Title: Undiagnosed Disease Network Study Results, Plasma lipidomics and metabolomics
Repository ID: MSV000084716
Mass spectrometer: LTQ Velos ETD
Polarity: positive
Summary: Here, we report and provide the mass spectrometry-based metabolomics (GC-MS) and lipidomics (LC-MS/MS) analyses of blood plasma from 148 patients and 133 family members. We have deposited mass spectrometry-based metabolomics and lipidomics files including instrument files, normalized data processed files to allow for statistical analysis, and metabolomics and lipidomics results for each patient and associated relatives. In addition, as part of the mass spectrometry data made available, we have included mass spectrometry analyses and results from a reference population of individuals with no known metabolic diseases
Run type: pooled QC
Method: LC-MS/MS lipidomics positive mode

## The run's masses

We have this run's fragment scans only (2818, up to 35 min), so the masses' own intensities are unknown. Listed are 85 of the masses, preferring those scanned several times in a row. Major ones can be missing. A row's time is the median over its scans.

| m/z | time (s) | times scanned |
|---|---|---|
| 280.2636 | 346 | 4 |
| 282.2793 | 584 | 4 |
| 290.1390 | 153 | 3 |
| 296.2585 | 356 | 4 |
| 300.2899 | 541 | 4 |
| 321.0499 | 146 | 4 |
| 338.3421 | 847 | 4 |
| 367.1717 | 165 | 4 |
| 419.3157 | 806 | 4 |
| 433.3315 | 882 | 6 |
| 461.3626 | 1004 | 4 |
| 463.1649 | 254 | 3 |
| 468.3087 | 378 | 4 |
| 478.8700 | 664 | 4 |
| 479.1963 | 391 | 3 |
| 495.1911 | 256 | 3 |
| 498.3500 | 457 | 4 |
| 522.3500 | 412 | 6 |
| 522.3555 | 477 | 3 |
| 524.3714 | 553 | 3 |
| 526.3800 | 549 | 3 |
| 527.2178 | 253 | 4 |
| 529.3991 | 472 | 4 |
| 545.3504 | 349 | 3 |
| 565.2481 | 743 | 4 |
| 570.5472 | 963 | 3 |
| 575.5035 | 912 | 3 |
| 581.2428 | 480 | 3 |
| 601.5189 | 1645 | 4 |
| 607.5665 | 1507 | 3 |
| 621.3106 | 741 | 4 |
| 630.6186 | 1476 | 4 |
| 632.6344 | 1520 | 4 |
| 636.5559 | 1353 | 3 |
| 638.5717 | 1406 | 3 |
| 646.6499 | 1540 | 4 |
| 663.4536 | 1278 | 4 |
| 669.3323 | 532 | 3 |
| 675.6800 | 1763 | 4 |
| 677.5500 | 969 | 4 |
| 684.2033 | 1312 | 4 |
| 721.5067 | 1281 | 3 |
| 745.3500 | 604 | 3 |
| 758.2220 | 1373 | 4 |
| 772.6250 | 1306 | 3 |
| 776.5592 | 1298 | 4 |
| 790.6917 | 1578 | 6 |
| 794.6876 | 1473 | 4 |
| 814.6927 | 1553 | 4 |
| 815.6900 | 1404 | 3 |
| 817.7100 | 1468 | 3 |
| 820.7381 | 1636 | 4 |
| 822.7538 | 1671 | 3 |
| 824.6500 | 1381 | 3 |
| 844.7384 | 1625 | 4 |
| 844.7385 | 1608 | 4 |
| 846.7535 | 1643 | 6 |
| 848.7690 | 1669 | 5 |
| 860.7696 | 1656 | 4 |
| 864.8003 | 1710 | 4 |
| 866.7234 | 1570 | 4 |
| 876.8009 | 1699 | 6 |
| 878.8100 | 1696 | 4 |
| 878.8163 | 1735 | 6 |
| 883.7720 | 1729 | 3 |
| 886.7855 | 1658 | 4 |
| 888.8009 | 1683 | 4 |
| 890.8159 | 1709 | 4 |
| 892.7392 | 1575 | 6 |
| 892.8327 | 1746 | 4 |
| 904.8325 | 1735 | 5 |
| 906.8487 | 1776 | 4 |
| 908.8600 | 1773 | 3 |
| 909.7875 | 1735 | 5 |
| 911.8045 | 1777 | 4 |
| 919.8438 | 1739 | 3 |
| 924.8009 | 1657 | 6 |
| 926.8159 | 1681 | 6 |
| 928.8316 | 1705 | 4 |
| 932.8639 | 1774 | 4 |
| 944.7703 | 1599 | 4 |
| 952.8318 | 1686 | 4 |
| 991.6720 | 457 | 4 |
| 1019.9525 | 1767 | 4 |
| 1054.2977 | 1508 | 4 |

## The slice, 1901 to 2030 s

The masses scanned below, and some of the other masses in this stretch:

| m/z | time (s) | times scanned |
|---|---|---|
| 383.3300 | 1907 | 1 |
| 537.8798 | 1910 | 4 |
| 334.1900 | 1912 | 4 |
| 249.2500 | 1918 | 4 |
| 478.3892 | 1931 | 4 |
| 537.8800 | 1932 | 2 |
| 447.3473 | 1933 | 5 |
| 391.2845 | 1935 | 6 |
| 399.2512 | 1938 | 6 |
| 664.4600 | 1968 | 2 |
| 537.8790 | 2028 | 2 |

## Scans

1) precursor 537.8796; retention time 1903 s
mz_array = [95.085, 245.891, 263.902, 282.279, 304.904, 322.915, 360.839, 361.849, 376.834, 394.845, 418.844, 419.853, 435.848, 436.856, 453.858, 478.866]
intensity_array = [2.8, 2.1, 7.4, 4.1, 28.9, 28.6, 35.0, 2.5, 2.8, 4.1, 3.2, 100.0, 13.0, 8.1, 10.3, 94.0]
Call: Likely inorganic or metal-containing ion.

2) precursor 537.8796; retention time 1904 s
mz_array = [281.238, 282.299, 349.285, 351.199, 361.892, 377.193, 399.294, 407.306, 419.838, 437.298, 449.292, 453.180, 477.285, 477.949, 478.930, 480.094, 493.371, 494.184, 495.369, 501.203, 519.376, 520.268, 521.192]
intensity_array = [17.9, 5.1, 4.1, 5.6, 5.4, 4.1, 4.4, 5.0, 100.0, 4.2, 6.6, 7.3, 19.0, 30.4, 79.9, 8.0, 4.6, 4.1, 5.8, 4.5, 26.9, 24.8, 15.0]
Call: Likely inorganic or metal-containing ion. A better scan would help confirm this.

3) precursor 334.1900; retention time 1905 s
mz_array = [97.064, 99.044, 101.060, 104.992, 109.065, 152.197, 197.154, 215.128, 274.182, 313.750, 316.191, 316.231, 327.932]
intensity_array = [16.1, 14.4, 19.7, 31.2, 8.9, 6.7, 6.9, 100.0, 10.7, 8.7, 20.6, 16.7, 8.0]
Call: Small ions: 109.065 C7H9O+, 101.060 C5H9O2+, 99.044 C5H7O2+.

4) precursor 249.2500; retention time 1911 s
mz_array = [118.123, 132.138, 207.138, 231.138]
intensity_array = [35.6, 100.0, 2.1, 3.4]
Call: Not annotated.

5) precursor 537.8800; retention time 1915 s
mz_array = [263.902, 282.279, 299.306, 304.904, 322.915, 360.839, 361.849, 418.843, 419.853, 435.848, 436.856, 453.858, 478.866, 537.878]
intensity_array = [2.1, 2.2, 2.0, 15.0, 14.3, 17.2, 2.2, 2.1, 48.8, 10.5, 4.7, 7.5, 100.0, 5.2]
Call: Likely inorganic or metal-containing ion.

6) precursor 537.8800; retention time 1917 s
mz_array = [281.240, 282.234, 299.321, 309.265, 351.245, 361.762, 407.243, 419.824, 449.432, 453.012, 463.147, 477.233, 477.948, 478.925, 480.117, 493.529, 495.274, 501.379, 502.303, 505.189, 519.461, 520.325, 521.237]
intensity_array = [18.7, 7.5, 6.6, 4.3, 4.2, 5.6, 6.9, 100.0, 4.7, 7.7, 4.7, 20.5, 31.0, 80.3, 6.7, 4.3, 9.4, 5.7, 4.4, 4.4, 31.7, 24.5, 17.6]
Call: Likely inorganic or metal-containing ion. A better scan would help confirm this.

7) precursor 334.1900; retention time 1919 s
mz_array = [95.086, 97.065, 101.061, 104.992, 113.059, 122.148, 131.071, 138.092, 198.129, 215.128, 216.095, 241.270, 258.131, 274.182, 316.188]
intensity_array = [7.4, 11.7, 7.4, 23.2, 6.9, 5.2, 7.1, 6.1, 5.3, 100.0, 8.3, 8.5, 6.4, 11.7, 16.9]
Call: Small ions: 131.071 C6H11O3+, 97.065 C6H9O+, 95.086 C7H11+.

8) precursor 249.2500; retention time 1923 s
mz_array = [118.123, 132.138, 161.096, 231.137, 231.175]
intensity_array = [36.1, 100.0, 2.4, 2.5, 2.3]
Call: Not annotated.

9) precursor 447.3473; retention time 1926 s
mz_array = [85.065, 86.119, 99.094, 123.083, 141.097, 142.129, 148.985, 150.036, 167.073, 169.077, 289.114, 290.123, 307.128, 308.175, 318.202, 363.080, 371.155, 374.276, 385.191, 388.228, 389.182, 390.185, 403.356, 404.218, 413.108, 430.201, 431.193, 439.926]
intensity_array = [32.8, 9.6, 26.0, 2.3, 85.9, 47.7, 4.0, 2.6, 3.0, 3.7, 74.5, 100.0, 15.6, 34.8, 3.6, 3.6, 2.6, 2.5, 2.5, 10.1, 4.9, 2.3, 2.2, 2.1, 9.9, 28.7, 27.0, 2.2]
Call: Best ion formula, uncertain: C28H47O4+. Some main peaks are unassigned, so the spectrum may be mixed.

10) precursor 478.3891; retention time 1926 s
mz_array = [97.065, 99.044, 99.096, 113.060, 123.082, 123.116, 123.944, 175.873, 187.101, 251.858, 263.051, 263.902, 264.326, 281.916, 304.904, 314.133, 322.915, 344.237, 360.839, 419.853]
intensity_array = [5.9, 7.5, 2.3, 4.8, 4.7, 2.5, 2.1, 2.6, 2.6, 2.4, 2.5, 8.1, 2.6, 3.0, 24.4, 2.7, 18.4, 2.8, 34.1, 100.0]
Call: Best ion formula, uncertain: C29H52NO4+. A better scan would help confirm this. Some main peaks are unassigned, so the spectrum may be mixed.

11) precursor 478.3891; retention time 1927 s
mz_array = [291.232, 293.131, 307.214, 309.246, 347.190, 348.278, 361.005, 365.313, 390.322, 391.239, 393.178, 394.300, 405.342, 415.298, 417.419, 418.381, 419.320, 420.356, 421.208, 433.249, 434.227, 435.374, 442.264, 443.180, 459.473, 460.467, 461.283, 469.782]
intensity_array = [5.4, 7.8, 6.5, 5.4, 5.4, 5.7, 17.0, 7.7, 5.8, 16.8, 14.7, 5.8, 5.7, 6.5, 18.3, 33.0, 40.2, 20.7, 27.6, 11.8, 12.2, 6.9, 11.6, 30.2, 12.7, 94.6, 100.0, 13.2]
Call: Best ion formula, uncertain: C29H52NO4+. A better scan would help confirm this.

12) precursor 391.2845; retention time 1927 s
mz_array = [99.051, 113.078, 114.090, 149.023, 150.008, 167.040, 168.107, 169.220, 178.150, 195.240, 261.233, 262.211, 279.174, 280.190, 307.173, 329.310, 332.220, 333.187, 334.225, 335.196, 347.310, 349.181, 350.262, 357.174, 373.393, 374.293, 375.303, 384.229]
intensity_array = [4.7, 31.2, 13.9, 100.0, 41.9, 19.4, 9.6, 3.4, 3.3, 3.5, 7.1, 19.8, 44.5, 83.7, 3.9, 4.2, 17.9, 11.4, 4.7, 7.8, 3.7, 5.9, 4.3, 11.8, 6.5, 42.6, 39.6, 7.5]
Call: Best ion formula, uncertain: C24H39O4+. Some main peaks are unassigned, so the spectrum may be mixed.

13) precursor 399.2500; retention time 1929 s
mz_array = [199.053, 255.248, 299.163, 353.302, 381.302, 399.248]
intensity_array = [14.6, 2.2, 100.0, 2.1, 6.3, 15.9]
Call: Likely Tri(butoxyethyl)phosphate, CCCCOCCOP(=O)(OCCOCCCC)OCCOCCCC (C18H39O7P, [M+H]+). Likely class: Organic phosphoric acids and derivatives. A better scan would help confirm this.
Peaks:
  199.053 C9H12O3P+
  299.163 C12H28O6P+ (*OP(=O)(OCCOCCCC)OCCOCCCC)
  399.248 C18H40O7P+ (precursor)
Structure candidates for C18H39O7P [M+H]+, most likely first:
  75% Tri(butoxyethyl)phosphate, CCCCOCCOP(=O)(OCCOCCCC)OCCOCCCC
  25% not listed

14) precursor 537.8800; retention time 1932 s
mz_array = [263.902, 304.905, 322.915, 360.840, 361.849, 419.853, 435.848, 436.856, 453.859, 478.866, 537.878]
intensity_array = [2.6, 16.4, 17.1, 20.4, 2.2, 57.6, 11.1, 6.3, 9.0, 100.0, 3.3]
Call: Likely inorganic or metal-containing ion.

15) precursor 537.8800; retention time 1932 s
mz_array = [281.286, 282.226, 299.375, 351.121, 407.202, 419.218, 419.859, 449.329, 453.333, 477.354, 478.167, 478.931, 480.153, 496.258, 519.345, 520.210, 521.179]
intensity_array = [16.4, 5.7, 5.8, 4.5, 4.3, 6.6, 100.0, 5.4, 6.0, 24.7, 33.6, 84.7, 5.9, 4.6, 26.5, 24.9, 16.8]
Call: Likely inorganic or metal-containing ion. A better scan would help confirm this.

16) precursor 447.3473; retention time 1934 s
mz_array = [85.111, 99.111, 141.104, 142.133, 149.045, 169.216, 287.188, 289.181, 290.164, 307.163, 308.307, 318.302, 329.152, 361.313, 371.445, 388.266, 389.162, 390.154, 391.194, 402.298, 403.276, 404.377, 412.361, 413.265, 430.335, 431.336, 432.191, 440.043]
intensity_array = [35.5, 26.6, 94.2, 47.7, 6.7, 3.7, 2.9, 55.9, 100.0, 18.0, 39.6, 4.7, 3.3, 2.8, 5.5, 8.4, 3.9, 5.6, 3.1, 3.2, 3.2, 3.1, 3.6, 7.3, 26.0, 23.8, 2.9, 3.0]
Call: Best ion formula, uncertain: C28H47O4+. Some main peaks are unassigned, so the spectrum may be mixed.

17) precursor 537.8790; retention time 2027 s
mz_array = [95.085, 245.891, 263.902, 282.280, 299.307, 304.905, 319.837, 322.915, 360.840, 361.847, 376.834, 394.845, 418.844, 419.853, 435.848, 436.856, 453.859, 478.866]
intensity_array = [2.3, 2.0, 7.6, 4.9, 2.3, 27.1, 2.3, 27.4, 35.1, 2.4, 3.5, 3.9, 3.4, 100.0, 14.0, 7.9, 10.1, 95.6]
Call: Likely inorganic or metal-containing ion.

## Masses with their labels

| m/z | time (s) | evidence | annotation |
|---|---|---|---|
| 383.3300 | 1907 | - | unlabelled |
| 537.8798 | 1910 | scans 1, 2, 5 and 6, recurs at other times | probably an inorganic or metal-containing ion (perhaps background, or a peak's tail) |
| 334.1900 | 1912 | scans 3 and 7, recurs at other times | unlabelled (perhaps background, or a peak's tail) |
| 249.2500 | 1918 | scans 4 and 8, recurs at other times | unlabelled (perhaps background, or a peak's tail) |
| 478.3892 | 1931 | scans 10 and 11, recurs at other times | tentatively C29H52NO4+ (the spectrum may be mixed) (perhaps background, or a peak's tail) |
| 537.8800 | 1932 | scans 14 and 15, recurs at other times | probably an inorganic or metal-containing ion (perhaps background, or a peak's tail) |
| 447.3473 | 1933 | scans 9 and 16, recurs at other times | tentatively C28H47O4+ (the spectrum may be mixed) (perhaps background, or a peak's tail) |
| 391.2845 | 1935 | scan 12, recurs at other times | tentatively C24H39O4+ (the spectrum may be mixed) (perhaps background, or a peak's tail) |
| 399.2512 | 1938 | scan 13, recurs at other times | likely Tri(butoxyethyl)phosphate, C18H39O7P [M+H]+, usually a lab contaminant (perhaps background, or a peak's tail) |
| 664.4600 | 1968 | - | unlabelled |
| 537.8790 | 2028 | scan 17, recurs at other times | probably an inorganic or metal-containing ion (perhaps background, or a peak's tail) |